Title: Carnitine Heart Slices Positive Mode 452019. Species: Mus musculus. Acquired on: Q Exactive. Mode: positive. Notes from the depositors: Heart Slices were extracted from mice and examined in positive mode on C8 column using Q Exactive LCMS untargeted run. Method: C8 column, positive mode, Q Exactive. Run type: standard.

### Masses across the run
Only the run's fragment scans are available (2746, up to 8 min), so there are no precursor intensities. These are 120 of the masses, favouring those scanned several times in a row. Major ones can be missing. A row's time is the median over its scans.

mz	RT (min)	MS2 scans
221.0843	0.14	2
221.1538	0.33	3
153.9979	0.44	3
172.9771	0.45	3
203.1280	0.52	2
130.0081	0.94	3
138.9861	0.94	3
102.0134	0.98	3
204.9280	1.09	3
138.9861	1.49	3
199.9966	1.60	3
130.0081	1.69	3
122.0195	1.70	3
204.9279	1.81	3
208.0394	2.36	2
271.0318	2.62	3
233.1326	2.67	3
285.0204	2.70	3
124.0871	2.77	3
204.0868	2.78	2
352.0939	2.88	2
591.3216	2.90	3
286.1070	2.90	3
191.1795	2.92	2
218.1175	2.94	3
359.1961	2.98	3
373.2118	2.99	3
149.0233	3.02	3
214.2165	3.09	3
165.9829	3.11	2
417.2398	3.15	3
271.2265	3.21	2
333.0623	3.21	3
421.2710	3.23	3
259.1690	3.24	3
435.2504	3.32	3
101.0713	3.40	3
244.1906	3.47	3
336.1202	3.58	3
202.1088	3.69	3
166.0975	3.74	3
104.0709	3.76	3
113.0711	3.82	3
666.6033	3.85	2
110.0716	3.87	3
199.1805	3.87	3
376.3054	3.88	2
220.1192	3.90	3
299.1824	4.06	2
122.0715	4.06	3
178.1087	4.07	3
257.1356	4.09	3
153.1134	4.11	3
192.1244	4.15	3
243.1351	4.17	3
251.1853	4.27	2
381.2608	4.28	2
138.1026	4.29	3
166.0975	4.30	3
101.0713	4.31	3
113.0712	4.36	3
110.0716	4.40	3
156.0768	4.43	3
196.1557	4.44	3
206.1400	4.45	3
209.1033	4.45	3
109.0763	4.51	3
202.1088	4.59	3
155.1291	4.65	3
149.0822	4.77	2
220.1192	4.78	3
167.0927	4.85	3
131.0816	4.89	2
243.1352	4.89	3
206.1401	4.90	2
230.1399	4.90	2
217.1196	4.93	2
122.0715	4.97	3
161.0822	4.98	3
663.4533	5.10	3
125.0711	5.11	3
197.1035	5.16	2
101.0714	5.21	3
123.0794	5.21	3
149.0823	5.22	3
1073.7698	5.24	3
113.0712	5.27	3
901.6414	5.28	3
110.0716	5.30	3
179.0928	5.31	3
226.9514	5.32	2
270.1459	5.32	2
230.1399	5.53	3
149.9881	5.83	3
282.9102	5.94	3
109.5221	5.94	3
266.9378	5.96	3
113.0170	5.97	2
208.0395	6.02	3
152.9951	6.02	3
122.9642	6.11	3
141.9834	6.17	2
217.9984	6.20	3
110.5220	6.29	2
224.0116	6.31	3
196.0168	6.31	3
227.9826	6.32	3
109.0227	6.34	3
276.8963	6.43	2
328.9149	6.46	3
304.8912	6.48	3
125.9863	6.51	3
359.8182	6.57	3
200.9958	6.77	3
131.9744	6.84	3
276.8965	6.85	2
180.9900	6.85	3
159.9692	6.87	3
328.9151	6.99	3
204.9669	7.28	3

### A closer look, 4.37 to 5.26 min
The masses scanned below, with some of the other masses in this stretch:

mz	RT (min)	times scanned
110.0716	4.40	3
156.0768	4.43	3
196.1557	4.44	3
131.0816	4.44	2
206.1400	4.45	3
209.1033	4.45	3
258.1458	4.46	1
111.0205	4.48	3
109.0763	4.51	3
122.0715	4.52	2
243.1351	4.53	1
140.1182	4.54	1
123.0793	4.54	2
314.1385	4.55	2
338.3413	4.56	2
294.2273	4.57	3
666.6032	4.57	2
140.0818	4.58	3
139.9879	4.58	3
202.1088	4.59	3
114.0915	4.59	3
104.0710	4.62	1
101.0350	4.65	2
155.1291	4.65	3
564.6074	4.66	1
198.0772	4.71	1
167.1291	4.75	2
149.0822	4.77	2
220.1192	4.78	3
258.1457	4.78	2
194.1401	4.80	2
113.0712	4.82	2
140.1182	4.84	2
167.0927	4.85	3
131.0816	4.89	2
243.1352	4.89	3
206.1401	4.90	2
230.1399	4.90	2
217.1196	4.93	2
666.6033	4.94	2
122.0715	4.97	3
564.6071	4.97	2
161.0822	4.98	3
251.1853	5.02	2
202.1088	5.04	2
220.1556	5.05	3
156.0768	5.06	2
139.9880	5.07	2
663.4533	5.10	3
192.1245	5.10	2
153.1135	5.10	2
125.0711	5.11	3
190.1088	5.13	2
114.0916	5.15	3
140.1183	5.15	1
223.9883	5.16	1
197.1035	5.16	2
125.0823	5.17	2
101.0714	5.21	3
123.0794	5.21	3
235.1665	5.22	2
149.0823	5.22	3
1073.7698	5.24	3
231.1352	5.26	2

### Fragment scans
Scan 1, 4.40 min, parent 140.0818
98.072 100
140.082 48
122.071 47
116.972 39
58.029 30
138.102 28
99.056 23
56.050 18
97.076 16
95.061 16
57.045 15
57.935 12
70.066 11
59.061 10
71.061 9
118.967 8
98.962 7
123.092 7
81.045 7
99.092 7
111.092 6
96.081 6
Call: Ion C6H10N3O+, likely [M+H]+ of C6H9N3O; structure open. Estimated probability 0.86.
Peak assignments: 56.050 = C3H6N+ (loss of C3H4N2O); 57.045 = C2H5N2+ (loss of C4H5NO); 58.029 = C2H4NO+ (loss of C4H6N2); 59.061 = C2H7N2+ (loss of C4H3NO); 70.066 = C4H8N+ (loss of C2H2N2O); 71.061 = C3H7N2+ (loss of C3H3NO); 81.045 = C4H5N2+ (loss of C2H5NO); 95.061 = C5H7N2+ (loss of CH3NO); 97.076 = C5H9N2+ (loss of HNCO); 98.072 = C4H8N3+ (loss of C2H2O); 99.056 = C4H7N2O+ (loss of C2H3N); 122.071 = C6H8N3+ (loss of H2O); 140.082 = C6H10N3O+ (precursor)

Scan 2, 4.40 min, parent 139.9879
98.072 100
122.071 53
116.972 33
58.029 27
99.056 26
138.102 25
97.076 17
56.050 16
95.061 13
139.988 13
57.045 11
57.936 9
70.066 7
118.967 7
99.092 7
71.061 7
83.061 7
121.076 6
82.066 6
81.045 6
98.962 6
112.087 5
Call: No annotation.

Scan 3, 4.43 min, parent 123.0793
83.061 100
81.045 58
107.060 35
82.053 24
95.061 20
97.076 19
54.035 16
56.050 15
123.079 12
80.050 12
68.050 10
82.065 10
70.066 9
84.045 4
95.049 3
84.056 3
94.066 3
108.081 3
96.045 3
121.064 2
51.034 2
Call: Small ions: 107.060 C6H7N2+, 95.061 C5H7N2+, 83.061 C4H7N2+, 82.065 C5H8N+, 81.045 C4H5N2+, 80.050 C5H6N+.

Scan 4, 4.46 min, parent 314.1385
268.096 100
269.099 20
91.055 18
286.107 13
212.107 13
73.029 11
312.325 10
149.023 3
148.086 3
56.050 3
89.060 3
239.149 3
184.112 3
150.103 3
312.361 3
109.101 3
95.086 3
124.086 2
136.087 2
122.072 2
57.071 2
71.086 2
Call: Likely Coumarin 314, CCOC(=O)c1cc2cc3c4c(c2oc1=O)CCCN4CCC3 (C18H19NO4, [M+H]+). Estimated probability 0.80.
Possible structures for C18H19NO4 [M+H]+ (probability): Coumarin 314, CCOC(=O)c1cc2cc3c4c(c2oc1=O)CCCN4CCC3: 80%; something else: 20%
Peak assignments: 73.029 = C3H5O2+; 91.055 = C7H7+ benzyl/tropylium; 212.107 = C14H14NO+; 268.096 = C16H14NO3+ (loss of C2H6O); 286.107 = C16H16NO4+ (loss of C2H4)

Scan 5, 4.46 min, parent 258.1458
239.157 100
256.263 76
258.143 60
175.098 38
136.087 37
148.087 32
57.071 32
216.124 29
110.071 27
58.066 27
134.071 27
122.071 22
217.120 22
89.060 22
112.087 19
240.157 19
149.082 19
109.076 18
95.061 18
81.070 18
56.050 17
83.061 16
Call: Losses from the precursor: C6H10O4 to 112.087. Small ions: 149.082 C7H9N4+, 136.087 C7H10N3+, 122.071 C6H8N3+, 112.087 C5H10N3+, 110.071 C5H8N3+, 109.076 C6H9N2+, 95.061 C5H7N2+, 89.060 C4H9O2+, 83.061 C4H7N2+, 81.070 C6H9+. Possible markers: 110.071 (histidine immonium), 89.060 (polyethylene glycol unit).

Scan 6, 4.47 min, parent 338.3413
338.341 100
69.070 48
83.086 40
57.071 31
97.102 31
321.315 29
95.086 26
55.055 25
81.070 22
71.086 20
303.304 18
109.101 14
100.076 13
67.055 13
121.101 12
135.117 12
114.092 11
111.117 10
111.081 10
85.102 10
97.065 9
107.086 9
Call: Ion C22H44NO+, likely [M+H]+ of C22H43NO; structure open. Estimated probability 0.93.
Peak assignments: 55.055 = C4H7+; 57.071 = C4H9+; 67.055 = C5H7+; 69.070 = C5H9+; 71.086 = C5H11+; 81.070 = C6H9+; 83.086 = C6H11+; 85.102 = C6H13+; 95.086 = C7H11+; 97.065 = C6H9O+; 97.102 = C7H13+; 100.076 = C5H10NO+; 107.086 = C8H11+; 109.101 = C8H13+; 111.081 = C7H11O+; 111.117 = C8H15+; 114.092 = C6H12NO+; 121.101 = C9H13+; 135.117 = C10H15+; 303.304 = C22H39+ (loss of H2O + NH3); 321.315 = C22H41O+ (loss of NH3); 338.341 = C22H44NO+ (precursor)

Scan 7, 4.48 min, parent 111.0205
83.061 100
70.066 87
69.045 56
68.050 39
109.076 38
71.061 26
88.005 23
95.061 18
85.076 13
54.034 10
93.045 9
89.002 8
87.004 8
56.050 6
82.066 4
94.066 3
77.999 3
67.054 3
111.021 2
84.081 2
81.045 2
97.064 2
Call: Not annotated.

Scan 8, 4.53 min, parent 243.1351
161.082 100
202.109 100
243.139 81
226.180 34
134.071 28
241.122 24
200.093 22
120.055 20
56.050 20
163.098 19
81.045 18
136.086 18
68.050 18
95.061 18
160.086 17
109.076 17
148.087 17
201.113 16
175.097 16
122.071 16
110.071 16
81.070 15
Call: Small ions: 163.098 C8H11N4+, 161.082 C8H9N4+, 148.087 C8H10N3+, 136.086 C7H10N3+, 134.071 C7H8N3+, 122.071 C6H8N3+, 120.055 C6H6N3+, 110.071 C5H8N3+, 109.076 C6H9N2+, 95.061 C5H7N2+, 81.070 C6H9+, 81.045 C4H5N2+, 68.050 C4H6N+. Possible markers: 110.071 (histidine immonium).

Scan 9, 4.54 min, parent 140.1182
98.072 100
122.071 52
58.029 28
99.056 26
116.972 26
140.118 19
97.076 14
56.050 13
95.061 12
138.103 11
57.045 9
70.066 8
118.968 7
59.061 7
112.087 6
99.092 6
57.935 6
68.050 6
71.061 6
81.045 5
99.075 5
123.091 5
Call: Ion C7H14N3+, likely [M+H]+ of C7H13N3; structure open.

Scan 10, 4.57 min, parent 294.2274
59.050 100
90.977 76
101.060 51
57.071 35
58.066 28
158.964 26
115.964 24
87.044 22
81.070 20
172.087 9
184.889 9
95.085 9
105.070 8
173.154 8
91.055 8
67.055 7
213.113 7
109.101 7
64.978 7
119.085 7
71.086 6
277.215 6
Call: Ion formula probably C14H32NO5+. This scan alone may not settle the call. Estimated probability 0.81.
Peak assignments: 57.071 = C4H9+; 59.050 = C3H7O+; 67.055 = C5H7+; 71.086 = C5H11+; 81.070 = C6H9+; 87.044 = C4H7O2+; 91.055 = C7H7+; 95.085 = C7H11+; 101.060 = C5H9O2+; 105.070 = C8H9+; 109.101 = C8H13+; 119.085 = C9H11+; 173.154 = C10H21O2+

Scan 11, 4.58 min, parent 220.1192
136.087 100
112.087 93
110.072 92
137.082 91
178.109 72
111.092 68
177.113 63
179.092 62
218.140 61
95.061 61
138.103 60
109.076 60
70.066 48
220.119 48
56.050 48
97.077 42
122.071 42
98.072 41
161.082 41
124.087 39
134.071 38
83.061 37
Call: Ion formula probably C10H14N5O+. Estimated probability 0.64.
Peak assignments: 56.050 = C3H6N+; 70.066 = C4H8N+; 83.061 = C4H7N2+; 95.061 = C5H7N2+; 97.077 = C5H9N2+; 98.072 = C4H8N3+; 109.076 = C6H9N2+; 110.072 = C5H8N3+; 111.092 = C6H11N2+; 112.087 = C5H10N3+; 122.071 = C6H8N3+ (loss of C4H6N2O); 124.087 = C6H10N3+ (loss of C4H4N2O); 134.071 = C7H8N3+ (loss of C3H6N2O); 136.087 = C7H10N3+ (loss of C3H4N2O); 137.082 = C6H9N4+ (loss of C4H5NO); 138.103 = C7H12N3+ (loss of C3H2N2O); 161.082 = C8H9N4+ (loss of C2H5NO); 178.109 = C8H12N5+ (loss of C2H2O); 179.092 = C8H11N4O+ (loss of C2H3N); 220.119 = C10H14N5O+ (precursor)

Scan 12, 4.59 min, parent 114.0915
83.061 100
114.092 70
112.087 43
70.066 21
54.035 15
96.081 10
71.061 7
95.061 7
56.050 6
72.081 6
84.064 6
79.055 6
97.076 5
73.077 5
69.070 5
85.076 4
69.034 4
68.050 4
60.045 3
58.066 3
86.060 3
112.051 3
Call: Ion C6H12NO+, likely [M+H]+ of C6H11NO; structure open. Much of the strong signal is not assigned to this ion.

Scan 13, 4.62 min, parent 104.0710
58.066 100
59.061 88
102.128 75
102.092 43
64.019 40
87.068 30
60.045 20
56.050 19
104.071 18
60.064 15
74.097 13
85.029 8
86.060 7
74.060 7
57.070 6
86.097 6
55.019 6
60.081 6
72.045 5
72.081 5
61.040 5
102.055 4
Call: Ion formula probably C4H10NO2+. Much of the strong signal is not assigned to this ion.

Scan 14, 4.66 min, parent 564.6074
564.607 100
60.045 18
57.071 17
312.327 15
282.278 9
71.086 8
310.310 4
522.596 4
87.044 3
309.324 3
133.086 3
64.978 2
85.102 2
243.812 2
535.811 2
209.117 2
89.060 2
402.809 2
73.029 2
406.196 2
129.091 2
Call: Tentatively N,N-dioctadecylacetamide, CCCCCCCCCCCCCCCCCCN(CCCCCCCCCCCCCCCCCC)C(C)=O or a related isomer (C38H77NO, [M+H]+). Estimated probability 0.60.
Peak assignments: 57.071 = C4H9+; 60.045 = C2H6NO+; 71.086 = C5H11+; 85.102 = C6H13+; 282.278 = C18H36NO+; 310.310 = C20H40NO+; 312.327 = C20H42NO+; 522.596 = C36H76N+ (loss of C2H2O); 564.607 = C38H78NO+ (precursor)

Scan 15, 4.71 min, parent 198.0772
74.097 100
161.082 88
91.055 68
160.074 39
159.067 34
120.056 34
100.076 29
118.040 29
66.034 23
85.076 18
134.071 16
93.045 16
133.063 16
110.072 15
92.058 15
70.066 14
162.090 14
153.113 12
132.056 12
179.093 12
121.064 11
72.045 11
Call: Losses from the precursor: C5H8O4 to 66.034. Small ions: 132.056 C7H6N3+, 120.056 C6H6N3+, 118.040 C6H4N3+, 100.076 C5H10NO+, 93.045 C5H5N2+, 91.055 C7H7+. Possible markers: 91.055 (benzyl or tropylium).

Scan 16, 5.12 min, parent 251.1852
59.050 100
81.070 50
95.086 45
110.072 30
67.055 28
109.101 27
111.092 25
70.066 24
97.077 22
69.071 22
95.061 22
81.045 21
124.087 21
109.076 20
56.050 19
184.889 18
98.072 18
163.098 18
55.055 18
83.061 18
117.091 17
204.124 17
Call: Small ions: 163.098 C8H11N4+, 124.087 C6H10N3+, 117.091 C6H13O2+, 111.092 C6H11N2+, 110.072 C5H8N3+, 109.076 C6H9N2+, 97.077 C5H9N2+, 95.061 C5H7N2+, 83.061 C4H7N2+, 81.070 C6H9+, 81.045 C4H5N2+. Possible markers: 110.072 (histidine immonium).

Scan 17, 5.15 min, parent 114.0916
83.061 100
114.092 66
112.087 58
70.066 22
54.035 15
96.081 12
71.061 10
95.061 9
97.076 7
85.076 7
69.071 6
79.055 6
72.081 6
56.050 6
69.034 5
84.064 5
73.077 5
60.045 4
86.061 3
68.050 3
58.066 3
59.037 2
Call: Ion C6H12NO+, likely [M+H]+ of C6H11NO; structure open. Much of the strong signal is not assigned to this ion.

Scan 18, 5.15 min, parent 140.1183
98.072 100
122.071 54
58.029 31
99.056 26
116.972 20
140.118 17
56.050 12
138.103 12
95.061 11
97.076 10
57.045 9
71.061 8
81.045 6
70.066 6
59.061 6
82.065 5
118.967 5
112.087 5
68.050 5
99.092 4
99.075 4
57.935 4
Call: Ion C7H14N3+, likely [M+H]+ of C7H13N3; structure open.

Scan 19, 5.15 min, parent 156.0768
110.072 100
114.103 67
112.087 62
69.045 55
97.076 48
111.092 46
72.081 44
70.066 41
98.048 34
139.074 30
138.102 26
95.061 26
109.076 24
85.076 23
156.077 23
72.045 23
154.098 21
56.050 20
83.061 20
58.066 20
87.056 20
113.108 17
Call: Tentatively histidine, NC(Cc1c[nH]cn1)C(=O)O (C6H9N3O2, [M+H]+). Estimated probability 0.60.
Possible structures for C6H9N3O2 [M+H]+ (probability): histidine, NC(Cc1c[nH]cn1)C(=O)O: 60%; something else: 40%
Peak assignments: 56.050 = C3H6N+; 58.066 = C3H8N+ (loss of C3H2N2O2); 69.045 = C3H5N2+ (loss of C3H5NO2); 70.066 = C4H8N+ (loss of C2H2N2O2); 72.045 = C3H6NO+ (loss of C3H4N2O); 72.081 = C4H10N+ (loss of C2N2O2); 83.061 = C4H7N2+ (loss of C2H3NO2); 85.076 = C4H9N2+ (loss of C2HNO2); 87.056 = C3H7N2O+ (loss of C3H3NO); 95.061 = C5H7N2+ (loss of CH3NO2); 97.076 = C5H9N2+ (loss of CHNO2); 110.072 = C5H8N3+ (loss of CH2O2); 112.087 = C5H10N3+ (loss of CO2); 139.074 = C6H9N3O+•; 156.077 = C6H10N3O2+ (precursor)

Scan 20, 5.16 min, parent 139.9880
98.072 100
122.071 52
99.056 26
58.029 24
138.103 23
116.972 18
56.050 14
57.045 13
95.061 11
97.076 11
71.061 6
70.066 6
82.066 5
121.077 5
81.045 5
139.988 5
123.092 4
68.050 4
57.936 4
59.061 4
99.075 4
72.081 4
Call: Unassigned.

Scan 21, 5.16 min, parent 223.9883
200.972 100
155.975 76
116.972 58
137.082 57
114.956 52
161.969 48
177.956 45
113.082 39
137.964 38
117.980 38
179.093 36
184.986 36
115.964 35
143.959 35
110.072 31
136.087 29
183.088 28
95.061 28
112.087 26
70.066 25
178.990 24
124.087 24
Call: No confident match or formula.

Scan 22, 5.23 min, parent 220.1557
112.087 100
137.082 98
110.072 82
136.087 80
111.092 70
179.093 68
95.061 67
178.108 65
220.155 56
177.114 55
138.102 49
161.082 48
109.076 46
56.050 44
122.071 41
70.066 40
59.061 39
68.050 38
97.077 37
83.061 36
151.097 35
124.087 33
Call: Ion formula probably C11H18N5+. Estimated probability 0.52.
Peak assignments: 56.050 = C3H6N+; 59.061 = C2H7N2+; 68.050 = C4H6N+; 70.066 = C4H8N+; 83.061 = C4H7N2+; 95.061 = C5H7N2+; 97.077 = C5H9N2+; 109.076 = C6H9N2+; 110.072 = C5H8N3+; 111.092 = C6H11N2+; 112.087 = C5H10N3+; 122.071 = C6H8N3+ (loss of C5H10N2); 124.087 = C6H10N3+ (loss of C5H8N2); 136.087 = C7H10N3+ (loss of C4H8N2); 137.082 = C6H9N4+ (loss of C5H9N); 138.102 = C7H12N3+ (loss of C4H6N2); 151.097 = C7H11N4+ (loss of C4H7N); 161.082 = C8H9N4+ (loss of C3H9N); 178.108 = C8H12N5+ (loss of C3H6); 220.155 = C11H18N5+ (precursor)

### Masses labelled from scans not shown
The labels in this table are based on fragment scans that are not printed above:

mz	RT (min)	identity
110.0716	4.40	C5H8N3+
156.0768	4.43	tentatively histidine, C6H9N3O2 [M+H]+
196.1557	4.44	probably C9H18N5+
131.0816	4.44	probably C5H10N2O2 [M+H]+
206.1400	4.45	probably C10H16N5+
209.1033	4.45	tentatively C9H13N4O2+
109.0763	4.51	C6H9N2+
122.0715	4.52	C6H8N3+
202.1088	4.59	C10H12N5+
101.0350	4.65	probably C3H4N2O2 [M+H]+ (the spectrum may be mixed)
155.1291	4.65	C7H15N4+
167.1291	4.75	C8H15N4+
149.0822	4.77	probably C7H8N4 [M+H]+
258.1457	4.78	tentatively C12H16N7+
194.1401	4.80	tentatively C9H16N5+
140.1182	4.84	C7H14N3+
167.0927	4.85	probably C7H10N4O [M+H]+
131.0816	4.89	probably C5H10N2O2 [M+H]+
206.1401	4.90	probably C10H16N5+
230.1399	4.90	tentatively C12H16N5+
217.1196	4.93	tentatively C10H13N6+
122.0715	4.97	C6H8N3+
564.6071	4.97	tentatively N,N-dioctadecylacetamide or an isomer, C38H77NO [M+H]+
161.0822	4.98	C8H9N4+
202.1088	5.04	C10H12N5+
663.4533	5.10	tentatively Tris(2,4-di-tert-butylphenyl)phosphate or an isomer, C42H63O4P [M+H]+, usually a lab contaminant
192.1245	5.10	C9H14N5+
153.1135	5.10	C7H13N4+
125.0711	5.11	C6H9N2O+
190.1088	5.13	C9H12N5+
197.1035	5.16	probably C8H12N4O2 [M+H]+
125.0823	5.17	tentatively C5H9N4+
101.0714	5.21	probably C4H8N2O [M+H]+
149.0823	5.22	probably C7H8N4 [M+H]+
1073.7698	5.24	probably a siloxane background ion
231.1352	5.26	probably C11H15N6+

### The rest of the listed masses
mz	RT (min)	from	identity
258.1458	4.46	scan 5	no label
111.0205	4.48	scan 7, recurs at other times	no label (perhaps background, or a peak's tail)
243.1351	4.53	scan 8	no label
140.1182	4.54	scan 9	probably C7H13N3 [M+H]+
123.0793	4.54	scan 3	no label
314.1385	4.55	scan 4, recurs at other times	likely Coumarin 314, C18H19NO4 [M+H]+, usually a lab contaminant (perhaps background, or a peak's tail)
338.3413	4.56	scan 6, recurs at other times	probably C22H43NO [M+H]+ (perhaps background, or a peak's tail)
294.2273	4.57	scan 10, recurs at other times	tentatively C14H32NO5+ (perhaps background, or a peak's tail)
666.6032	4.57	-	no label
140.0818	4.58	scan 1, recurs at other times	probably C6H9N3O [M+H]+ (perhaps background, or a peak's tail)
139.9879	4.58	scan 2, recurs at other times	no label (perhaps background, or a peak's tail)
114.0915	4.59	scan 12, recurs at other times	probably C6H11NO [M+H]+ (the spectrum may be mixed) (perhaps background, or a peak's tail)
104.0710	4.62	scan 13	tentatively C4H10NO2+ (the spectrum may be mixed)
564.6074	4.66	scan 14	tentatively N,N-dioctadecylacetamide or an isomer, C38H77NO [M+H]+
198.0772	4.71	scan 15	no label
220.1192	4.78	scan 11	tentatively C10H14N5O+
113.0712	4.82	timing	probably [M+H-H2O]+ of the molecule that gives 131.0816 (C5H10N2O2)
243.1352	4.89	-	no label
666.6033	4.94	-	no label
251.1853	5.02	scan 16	no label
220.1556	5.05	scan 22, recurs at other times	tentatively C11H18N5+ (perhaps background, or a peak's tail)
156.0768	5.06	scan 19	tentatively histidine, C6H9N3O2 [M+H]+
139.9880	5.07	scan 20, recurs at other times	no label (perhaps background, or a peak's tail)
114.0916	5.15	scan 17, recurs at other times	probably C6H11NO [M+H]+ (the spectrum may be mixed) (perhaps background, or a peak's tail)
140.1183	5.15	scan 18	probably C7H13N3 [M+H]+
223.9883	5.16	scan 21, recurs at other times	no label (perhaps background, or a peak's tail)
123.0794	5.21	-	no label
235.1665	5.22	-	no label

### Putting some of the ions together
- At 4.89 min, 2 masses probably come from one molecule, C5H10N2O2: 131.0816 [M+H]+ and 113.0712 [M+H-H2O]+.